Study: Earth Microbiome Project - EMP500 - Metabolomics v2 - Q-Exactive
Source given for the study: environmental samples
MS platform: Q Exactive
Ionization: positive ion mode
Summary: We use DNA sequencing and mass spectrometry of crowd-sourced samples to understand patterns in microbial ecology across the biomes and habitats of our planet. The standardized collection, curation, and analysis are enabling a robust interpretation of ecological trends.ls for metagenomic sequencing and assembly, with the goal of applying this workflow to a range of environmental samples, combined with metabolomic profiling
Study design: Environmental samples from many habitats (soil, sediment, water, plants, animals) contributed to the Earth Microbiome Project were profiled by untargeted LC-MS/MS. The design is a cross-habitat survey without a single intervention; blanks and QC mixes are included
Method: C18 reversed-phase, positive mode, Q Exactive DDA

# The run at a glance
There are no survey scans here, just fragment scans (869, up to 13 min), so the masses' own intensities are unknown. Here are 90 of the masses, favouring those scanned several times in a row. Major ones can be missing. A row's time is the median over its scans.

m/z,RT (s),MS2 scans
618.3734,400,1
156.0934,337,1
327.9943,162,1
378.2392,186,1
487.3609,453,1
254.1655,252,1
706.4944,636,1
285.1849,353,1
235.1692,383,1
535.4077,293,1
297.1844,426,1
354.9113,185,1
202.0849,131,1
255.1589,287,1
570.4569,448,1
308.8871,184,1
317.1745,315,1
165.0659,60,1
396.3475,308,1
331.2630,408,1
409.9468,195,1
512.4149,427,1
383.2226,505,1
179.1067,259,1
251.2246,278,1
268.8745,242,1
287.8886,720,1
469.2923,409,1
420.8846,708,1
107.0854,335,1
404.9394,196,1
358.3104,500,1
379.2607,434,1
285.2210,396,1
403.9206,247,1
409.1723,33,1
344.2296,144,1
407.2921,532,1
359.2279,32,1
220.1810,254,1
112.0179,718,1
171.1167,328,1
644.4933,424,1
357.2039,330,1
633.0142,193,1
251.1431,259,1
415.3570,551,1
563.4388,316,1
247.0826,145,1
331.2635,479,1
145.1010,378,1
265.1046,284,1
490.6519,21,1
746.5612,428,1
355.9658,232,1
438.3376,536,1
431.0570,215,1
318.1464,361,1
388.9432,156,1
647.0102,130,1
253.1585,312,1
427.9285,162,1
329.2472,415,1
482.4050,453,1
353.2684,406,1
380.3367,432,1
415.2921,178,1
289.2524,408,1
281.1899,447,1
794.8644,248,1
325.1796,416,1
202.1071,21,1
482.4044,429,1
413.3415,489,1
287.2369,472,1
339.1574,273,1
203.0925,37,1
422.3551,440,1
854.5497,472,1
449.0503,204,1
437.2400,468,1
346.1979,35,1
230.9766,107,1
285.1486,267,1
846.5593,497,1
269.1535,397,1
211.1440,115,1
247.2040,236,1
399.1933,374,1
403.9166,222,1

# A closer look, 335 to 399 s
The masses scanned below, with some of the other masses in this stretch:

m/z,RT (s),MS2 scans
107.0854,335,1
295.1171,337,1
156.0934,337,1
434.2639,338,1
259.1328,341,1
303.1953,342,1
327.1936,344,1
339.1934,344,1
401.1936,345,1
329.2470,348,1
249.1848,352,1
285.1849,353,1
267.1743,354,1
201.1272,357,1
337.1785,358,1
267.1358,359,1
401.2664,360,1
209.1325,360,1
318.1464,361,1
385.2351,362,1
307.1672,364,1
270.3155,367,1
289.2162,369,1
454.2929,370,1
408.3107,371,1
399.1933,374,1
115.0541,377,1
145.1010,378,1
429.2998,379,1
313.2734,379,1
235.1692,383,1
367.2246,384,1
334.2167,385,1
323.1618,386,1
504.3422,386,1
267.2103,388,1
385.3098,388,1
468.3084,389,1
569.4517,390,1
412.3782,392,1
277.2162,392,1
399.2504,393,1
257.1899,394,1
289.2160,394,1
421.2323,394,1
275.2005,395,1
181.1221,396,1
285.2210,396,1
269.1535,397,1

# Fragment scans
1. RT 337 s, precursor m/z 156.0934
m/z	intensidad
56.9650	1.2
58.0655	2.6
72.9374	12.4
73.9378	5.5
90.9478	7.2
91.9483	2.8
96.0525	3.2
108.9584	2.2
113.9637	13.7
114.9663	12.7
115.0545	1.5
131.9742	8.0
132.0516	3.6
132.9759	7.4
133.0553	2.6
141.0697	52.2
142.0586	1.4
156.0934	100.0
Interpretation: Fragments with one fitting formula: 141.0697 C11H9+.

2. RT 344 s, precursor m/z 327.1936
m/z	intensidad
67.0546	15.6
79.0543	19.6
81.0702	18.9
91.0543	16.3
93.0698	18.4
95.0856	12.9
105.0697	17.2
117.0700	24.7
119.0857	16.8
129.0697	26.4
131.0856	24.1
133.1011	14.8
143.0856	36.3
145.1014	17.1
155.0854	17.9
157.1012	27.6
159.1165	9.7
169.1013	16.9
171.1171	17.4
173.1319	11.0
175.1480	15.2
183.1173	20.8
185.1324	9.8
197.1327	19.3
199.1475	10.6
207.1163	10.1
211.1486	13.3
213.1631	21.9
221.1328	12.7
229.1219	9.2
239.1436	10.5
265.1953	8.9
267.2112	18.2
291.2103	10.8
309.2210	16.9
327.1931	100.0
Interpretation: Fragments with one fitting formula: 171.1171 C13H15+, 159.1165 C12H15+, 157.1012 C12H13+, 155.0854 C12H11+, 145.1014 C11H13+, 143.0856 C11H11+, 133.1011 C10H13+, 131.0856 C10H11+, 129.0697 C10H9+, 119.0857 C9H11+, 117.0700 C9H9+, 105.0697 C8H9+, 95.0856 C7H11+, 93.0698 C7H9+, 91.0543 C7H7+, 81.0702 C6H9+, 79.0543 C6H7+, 67.0546 C5H7+.

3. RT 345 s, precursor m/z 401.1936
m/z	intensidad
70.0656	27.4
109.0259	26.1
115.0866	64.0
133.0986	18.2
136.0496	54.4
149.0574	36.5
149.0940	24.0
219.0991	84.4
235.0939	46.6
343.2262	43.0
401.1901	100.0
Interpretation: Fragments with one fitting formula: 115.0866 C5H11N2O+, 70.0656 C4H8N+.

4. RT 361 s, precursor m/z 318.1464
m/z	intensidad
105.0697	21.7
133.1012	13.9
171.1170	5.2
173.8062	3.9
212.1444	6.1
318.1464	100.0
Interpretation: Tentative formulas, best first: C14H25NO5P+ 0.44. Fragments with one fitting formula: 171.1170 C13H15+, 133.1012 C10H13+, 105.0697 C8H9+.

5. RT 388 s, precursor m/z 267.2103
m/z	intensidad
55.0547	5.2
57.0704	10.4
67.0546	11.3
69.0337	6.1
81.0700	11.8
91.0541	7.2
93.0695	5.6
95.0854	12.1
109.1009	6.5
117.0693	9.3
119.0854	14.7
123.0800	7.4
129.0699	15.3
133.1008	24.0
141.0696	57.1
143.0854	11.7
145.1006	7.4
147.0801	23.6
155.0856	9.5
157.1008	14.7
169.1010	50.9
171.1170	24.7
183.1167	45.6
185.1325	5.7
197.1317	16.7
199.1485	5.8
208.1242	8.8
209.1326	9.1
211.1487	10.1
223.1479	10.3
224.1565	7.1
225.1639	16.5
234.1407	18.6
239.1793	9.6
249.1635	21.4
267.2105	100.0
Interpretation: Composition C20H27+; not identified further. (p = 0.98).
Annotated peaks: 55.0547: C4H7+; 57.0704: C4H9+; 67.0546: C5H7+; 81.0700: C6H9+; 91.0541: C7H7+; 93.0695: C7H9+; 95.0854: C7H11+; 109.1009: C8H13+; 117.0693: C9H9+; 119.0854: C9H11+; 129.0699: C10H9+; 133.1008: C10H13+; 141.0696: C11H9+; 143.0854: C11H11+; 145.1006: C11H13+; 155.0856: C12H11+; 157.1008: C12H13+; 169.1010: C13H13+; 171.1170: C13H15+; 183.1167: C14H15+; 185.1325: C14H17+; 197.1317: C15H17+; 199.1485: C15H19+; 209.1326: C16H17+; 211.1487: C16H19+; 223.1479: C17H19+; 224.1565: C17H20+•; 225.1639: C17H21+; 239.1793: C18H23+; 267.2105: precursor

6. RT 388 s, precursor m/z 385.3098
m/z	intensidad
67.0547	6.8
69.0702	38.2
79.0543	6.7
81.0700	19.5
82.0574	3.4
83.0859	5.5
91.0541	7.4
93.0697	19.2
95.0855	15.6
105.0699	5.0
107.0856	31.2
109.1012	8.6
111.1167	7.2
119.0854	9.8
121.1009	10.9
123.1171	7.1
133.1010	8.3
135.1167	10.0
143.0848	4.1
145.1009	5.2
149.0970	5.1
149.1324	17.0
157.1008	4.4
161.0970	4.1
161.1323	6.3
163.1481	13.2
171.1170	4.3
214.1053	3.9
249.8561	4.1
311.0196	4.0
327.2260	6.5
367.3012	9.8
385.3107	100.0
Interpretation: Composition C26H41O2+; not identified further. (p = 1.00).
Annotated peaks: 67.0547: C5H7+; 69.0702: C5H9+; 79.0543: C6H7+; 81.0700: C6H9+; 83.0859: C6H11+; 91.0541: C7H7+; 93.0697: C7H9+; 95.0855: C7H11+; 105.0699: C8H9+; 107.0856: C8H11+; 109.1012: C8H13+; 111.1167: C8H15+; 119.0854: C9H11+; 121.1009: C9H13+; 123.1171: C9H15+; 133.1010: C10H13+; 135.1167: C10H15+; 143.0848: C11H11+; 145.1009: C11H13+; 149.0970: C10H13O+; 149.1324: C11H17+; 157.1008: C12H13+; 161.1323: C12H17+; 163.1481: C12H19+; 171.1170: C13H15+; 385.3107: precursor

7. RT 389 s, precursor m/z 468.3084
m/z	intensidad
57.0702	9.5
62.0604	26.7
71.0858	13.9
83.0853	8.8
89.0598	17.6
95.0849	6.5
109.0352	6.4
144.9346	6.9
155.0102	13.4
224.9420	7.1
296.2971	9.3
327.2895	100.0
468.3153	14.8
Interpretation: Fragments are those of a lysophosphatidylethanolamine. Mass fits LPE 17:0, C22H46NO7P, as [M+H]+. The spectrum gives chain length, not branching or attachment site.
Annotated peaks: 57.0702: C4H9+; 62.0604: C2H8NO+; 71.0858: C5H11+; 83.0853: C6H11+; 89.0598: C4H9O2+; 95.0849: C7H11+; 155.0102: C3H8O5P+; 327.2895: C20H39O3+

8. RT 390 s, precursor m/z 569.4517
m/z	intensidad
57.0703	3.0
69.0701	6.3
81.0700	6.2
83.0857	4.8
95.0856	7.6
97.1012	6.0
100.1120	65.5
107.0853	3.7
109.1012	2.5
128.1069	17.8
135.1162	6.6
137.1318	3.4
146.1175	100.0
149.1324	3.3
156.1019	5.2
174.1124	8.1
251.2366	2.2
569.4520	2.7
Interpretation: Ion formula probably C32H61N2O6+. (p = 0.76).
Annotated peaks: 69.0701: C5H9+; 81.0700: C6H9+; 83.0857: C6H11+; 95.0856: C7H11+; 97.1012: C7H13+; 100.1120: C6H14N+; 128.1069: C7H14NO+; 135.1162: C10H15+; 146.1175: C7H16NO2+; 156.1019: C8H14NO2+; 174.1124: C8H16NO3+; 569.4520: precursor

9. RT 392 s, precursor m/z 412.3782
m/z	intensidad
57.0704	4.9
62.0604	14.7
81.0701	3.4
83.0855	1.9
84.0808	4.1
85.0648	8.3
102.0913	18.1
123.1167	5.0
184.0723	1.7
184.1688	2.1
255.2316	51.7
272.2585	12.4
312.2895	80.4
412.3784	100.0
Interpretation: Likely formula C25H49NO3 ([M+H]+, ion C25H50NO3+). (p = 0.90). Likely class: Fatty Acyls.
Annotated peaks: 57.0704: C4H9+; 62.0604: C2H8NO+; 81.0701: C6H9+; 84.0808: C5H10N+; 85.0648: C5H9O+; 102.0913: C5H12NO+; 123.1167: C9H15+; 255.2316: C16H31O2+; 272.2585: C16H34NO2+; 312.2895: C19H38NO2+; 412.3784: precursor
Ranked candidates for C25H49NO3 [M+H]+: CCCCCCCCCCCCCC(=O)OCCN1C(C)(C)CC(O)CC1(C)C (in silico) (18%); something else (82%)

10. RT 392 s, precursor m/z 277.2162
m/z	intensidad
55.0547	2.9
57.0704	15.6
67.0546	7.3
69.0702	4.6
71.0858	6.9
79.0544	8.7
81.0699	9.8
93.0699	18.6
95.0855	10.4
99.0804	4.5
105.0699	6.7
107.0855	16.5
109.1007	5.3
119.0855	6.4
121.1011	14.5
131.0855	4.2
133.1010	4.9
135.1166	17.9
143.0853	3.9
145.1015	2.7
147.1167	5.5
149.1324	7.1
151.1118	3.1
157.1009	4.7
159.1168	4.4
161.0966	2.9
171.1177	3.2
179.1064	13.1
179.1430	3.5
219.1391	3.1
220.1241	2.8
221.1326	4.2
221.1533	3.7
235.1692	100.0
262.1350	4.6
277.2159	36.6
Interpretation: Composition C18H29O2+; not identified further. (p = 1.00).
Annotated peaks: 57.0704: C4H9+; 67.0546: C5H7+; 69.0702: C5H9+; 71.0858: C5H11+; 79.0544: C6H7+; 81.0699: C6H9+; 93.0699: C7H9+; 95.0855: C7H11+; 99.0804: C6H11O+; 105.0699: C8H9+; 107.0855: C8H11+; 109.1007: C8H13+; 119.0855: C9H11+; 121.1011: C9H13+; 131.0855: C10H11+; 133.1010: C10H13+; 135.1166: C10H15+; 147.1167: C11H15+; 149.1324: C11H17+; 159.1168: C12H15+; 179.1064: C11H15O2+; 235.1692: C15H23O2+; 277.2159: precursor

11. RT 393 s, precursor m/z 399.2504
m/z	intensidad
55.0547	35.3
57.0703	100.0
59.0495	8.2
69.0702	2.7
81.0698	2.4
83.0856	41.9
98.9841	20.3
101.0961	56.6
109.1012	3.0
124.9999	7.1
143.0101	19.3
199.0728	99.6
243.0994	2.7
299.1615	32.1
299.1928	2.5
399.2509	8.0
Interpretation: Tri(butoxyethyl)phosphate, CCCCOCCOP(=O)(OCCOCCCC)OCCOCCCC; C18H39O7P, [M+H]+. No standard was run. (p = 0.97). Likely class: Organic phosphoric acids and derivatives.
Annotated peaks: 55.0547: C4H7+; 57.0703: C4H9+ from *CCCC; 59.0495: C3H7O+; 83.0856: C6H11+; 98.9841: H4O4P+; 101.0961: C6H13O+ from *CCOCCCC; 124.9999: C2H6O4P+; 143.0101: C2H8O5P+; 199.0728: C6H16O5P+; 299.1615: C12H28O6P+ from *OP(=O)(OCCOCCCC)OCCOCCCC; 399.2509: precursor
Ranked candidates for C18H39O7P [M+H]+: Tri(butoxyethyl)phosphate, CCCCOCCOP(=O)(OCCOCCCC)OCCOCCCC (97%); something else (3%)

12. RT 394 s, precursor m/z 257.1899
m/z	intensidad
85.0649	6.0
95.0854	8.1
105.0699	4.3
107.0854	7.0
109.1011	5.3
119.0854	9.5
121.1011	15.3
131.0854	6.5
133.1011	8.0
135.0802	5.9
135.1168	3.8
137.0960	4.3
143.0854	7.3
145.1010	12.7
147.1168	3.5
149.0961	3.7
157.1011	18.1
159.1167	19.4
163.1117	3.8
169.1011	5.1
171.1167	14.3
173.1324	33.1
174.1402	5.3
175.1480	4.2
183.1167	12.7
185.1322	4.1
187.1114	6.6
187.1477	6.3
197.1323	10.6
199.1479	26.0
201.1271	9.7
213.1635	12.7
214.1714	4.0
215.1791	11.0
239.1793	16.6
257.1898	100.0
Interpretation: Composition C18H25O+; not identified further. (p = 1.00). Likely class: Prenol lipids.
Annotated peaks: 85.0649: C5H9O+; 95.0854: C7H11+; 105.0699: C8H9+; 107.0854: C8H11+; 109.1011: C8H13+; 119.0854: C9H11+; 121.1011: C9H13+; 131.0854: C10H11+; 133.1011: C10H13+; 135.0802: C9H11O+; 135.1168: C10H15+; 137.0960: C9H13O+; 143.0854: C11H11+; 145.1010: C11H13+; 147.1168: C11H15+; 149.0961: C10H13O+; 157.1011: C12H13+; 159.1167: C12H15+; 163.1117: C11H15O+; 169.1011: C13H13+; 171.1167: C13H15+; 173.1324: C13H17+; 174.1402: C13H18+•; 175.1480: C13H19+; 183.1167: C14H15+; 185.1322: C14H17+; 187.1114: C13H15O+; 187.1477: C14H19+; 197.1323: C15H17+; 199.1479: C15H19+; 201.1271: C14H17O+; 213.1635: C16H21+; 214.1714: C16H22+•; 215.1791: C16H23+; 239.1793: C18H23+; 257.1898: precursor

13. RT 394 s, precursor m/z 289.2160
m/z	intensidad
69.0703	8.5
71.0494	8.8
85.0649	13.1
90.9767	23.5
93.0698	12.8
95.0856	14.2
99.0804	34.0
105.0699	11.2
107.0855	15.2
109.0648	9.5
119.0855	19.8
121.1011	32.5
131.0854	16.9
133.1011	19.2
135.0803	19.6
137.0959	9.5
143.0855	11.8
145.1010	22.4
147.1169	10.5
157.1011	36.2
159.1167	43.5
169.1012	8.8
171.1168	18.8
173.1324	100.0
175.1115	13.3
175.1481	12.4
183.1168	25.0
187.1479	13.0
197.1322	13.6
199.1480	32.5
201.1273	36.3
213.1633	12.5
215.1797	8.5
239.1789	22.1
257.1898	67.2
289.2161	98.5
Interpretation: Composition C19H29O2+; not identified further. (p = 1.00).
Annotated peaks: 69.0703: C5H9+; 71.0494: C4H7O+; 85.0649: C5H9O+; 93.0698: C7H9+; 95.0856: C7H11+; 99.0804: C6H11O+; 105.0699: C8H9+; 107.0855: C8H11+; 109.0648: C7H9O+; 119.0855: C9H11+; 121.1011: C9H13+; 131.0854: C10H11+; 133.1011: C10H13+; 135.0803: C9H11O+; 137.0959: C9H13O+; 143.0855: C11H11+; 145.1010: C11H13+; 147.1169: C11H15+; 157.1011: C12H13+; 159.1167: C12H15+; 171.1168: C13H15+; 173.1324: C13H17+; 175.1115: C12H15O+; 175.1481: C13H19+; 187.1479: C14H19+; 199.1480: C15H19+; 201.1273: C14H17O+; 213.1633: C16H21+; 215.1797: C16H23+; 239.1789: C18H23+; 257.1898: C18H25O+; 289.2161: precursor

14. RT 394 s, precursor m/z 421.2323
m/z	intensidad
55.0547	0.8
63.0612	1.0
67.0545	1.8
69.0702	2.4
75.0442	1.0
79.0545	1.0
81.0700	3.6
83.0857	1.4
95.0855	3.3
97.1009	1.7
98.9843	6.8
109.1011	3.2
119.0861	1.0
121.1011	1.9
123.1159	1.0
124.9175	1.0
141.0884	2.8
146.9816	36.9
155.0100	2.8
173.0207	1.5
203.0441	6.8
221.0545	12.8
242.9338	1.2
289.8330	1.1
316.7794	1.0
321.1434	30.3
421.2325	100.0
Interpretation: Comes out with scan 11, and together they fit one molecule, C18H39O7P, as [M+H]+ there and [M+Na]+ here. That would make the ion C18H39NaO7P+.
Annotated peaks: 67.0545: C5H7+; 69.0702: C5H9+; 81.0700: C6H9+; 95.0855: C7H11+; 97.1009: C7H13+; 109.1011: C8H13+; 121.1011: C9H13+; 141.0884: C6H14NaO2+; 146.9816: C2H5NaO4P+; 203.0441: C6H13NaO4P+; 221.0545: C6H15NaO5P+; 321.1434: C12H27NaO6P+; 421.2325: precursor
Ranked candidates for C18H39O7P [M+Na]+: Tri(butoxyethyl)phosphate, CCCCOCCOP(=O)(OCCOCCCC)OCCOCCCC (17%); something else (83%)

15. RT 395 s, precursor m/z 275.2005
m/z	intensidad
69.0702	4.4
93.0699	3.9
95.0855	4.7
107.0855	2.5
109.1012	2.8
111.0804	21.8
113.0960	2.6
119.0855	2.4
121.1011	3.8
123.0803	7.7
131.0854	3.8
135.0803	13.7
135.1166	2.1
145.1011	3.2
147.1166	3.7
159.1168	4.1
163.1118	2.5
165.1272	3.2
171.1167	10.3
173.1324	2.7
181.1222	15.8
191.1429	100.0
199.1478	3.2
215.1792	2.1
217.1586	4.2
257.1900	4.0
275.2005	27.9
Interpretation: Composition C18H27O2+; not identified further. (p = 1.00).
Annotated peaks: 69.0702: C5H9+; 95.0855: C7H11+; 111.0804: C7H11O+; 123.0803: C8H11O+; 135.0803: C9H11O+; 159.1168: C12H15+; 171.1167: C13H15+; 181.1222: C11H17O2+; 191.1429: C13H19O+; 217.1586: C15H21O+; 257.1900: C18H25O+; 275.2005: precursor

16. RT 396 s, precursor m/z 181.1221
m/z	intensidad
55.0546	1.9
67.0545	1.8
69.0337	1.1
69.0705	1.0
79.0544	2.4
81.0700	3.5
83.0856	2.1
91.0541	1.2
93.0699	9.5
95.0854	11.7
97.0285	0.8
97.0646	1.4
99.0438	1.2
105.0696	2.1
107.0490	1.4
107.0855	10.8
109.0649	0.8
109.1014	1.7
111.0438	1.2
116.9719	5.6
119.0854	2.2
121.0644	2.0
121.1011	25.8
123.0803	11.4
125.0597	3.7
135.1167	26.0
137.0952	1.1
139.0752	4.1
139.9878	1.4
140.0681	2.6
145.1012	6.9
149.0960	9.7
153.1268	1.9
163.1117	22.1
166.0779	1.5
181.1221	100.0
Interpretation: Composition C11H17O2+; not identified further. (p = 1.00).
Annotated peaks: 55.0546: C4H7+; 67.0545: C5H7+; 69.0337: C4H5O+; 79.0544: C6H7+; 81.0700: C6H9+; 83.0856: C6H11+; 91.0541: C7H7+; 93.0699: C7H9+; 95.0854: C7H11+; 97.0646: C6H9O+; 99.0438: C5H7O2+; 105.0696: C8H9+; 107.0490: C7H7O+; 107.0855: C8H11+; 109.1014: C8H13+; 111.0438: C6H7O2+; 119.0854: C9H11+; 121.0644: C8H9O+; 121.1011: C9H13+; 123.0803: C8H11O+; 125.0597: C7H9O2+; 135.1167: C10H15+; 137.0952: C9H13O+; 139.0752: C8H11O2+; 145.1012: C11H13+; 149.0960: C10H13O+; 153.1268: C10H17O+; 163.1117: C11H15O+; 181.1221: precursor

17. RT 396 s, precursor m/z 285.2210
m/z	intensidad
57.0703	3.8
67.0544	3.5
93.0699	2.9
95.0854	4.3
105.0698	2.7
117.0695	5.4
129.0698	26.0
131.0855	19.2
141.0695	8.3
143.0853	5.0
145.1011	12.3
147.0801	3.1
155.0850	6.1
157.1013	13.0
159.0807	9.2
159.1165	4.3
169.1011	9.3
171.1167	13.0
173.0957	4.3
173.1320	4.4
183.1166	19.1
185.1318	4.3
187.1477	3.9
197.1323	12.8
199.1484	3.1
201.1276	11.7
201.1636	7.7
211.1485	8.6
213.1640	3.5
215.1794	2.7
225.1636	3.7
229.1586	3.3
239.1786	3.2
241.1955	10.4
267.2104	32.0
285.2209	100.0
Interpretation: Composition C20H29O+; not identified further. (p = 1.00).
Annotated peaks: 57.0703: C4H9+; 67.0544: C5H7+; 93.0699: C7H9+; 95.0854: C7H11+; 105.0698: C8H9+; 117.0695: C9H9+; 129.0698: C10H9+; 131.0855: C10H11+; 141.0695: C11H9+; 143.0853: C11H11+; 145.1011: C11H13+; 147.0801: C10H11O+; 155.0850: C12H11+; 157.1013: C12H13+; 159.0807: C11H11O+; 159.1165: C12H15+; 169.1011: C13H13+; 171.1167: C13H15+; 173.0957: C12H13O+; 173.1320: C13H17+; 183.1166: C14H15+; 185.1318: C14H17+; 187.1477: C14H19+; 197.1323: C15H17+; 199.1484: C15H19+; 201.1276: C14H17O+; 201.1636: C15H21+; 211.1485: C16H19+; 213.1640: C16H21+; 215.1794: C16H23+; 225.1636: C17H21+; 229.1586: C16H21O+; 239.1786: C18H23+; 241.1955: C18H25+; 267.2104: C20H27+; 285.2209: precursor

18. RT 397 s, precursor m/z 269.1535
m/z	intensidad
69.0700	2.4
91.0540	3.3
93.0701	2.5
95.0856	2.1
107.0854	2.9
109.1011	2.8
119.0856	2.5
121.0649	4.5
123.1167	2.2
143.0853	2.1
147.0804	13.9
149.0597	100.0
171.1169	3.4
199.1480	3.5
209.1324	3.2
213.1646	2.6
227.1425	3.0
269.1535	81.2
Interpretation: Composition C18H21O2+; not identified further. (p = 1.00).
Annotated peaks: 121.0649: C8H9O+; 147.0804: C10H11O+; 149.0597: C9H9O2+; 269.1535: precursor

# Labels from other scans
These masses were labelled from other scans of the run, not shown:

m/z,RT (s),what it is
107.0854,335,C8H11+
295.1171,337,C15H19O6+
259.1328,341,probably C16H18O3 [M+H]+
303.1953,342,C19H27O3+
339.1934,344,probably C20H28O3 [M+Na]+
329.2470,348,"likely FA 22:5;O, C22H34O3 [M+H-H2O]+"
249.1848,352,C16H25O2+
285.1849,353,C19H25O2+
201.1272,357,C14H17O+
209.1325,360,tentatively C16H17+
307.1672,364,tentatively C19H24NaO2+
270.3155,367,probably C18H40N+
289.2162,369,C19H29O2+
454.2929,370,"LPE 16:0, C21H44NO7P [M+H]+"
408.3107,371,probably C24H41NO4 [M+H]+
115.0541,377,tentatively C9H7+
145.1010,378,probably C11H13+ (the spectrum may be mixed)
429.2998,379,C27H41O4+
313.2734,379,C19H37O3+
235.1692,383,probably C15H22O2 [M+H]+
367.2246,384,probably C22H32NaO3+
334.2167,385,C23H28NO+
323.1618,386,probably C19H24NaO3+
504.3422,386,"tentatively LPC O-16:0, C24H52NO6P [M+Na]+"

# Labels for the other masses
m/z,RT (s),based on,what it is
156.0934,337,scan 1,not assigned
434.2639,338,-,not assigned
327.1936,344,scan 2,not assigned
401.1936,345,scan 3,not assigned
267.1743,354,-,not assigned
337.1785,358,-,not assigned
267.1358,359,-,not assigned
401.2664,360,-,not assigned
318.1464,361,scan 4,not assigned
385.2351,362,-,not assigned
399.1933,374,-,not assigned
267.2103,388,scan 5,C20H27+
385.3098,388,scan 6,C26H41O2+
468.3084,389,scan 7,"LPE 17:0, C22H46NO7P [M+H]+"
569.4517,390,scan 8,tentatively C32H61N2O6+
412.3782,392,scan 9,probably C25H49NO3 [M+H]+
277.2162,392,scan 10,C18H29O2+
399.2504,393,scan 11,"Tri(butoxyethyl)phosphate, C18H39O7P [M+H]+, usually a lab contaminant"
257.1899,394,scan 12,C18H25O+
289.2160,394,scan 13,C19H29O2+
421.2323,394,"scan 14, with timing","probably [M+Na]+ of the molecule that gives 399.2504 (Tri(butoxyethyl)phosphate), usually a lab contaminant"
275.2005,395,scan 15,C18H27O2+
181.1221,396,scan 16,C11H17O2+
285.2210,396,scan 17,C20H29O+
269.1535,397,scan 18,C18H21O2+

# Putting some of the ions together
- At 393 s, 2 masses probably come from one molecule, Tri(butoxyethyl)phosphate (C18H39O7P), usually a lab contaminant: 399.2504 [M+H]+ and 421.2323 [M+Na]+.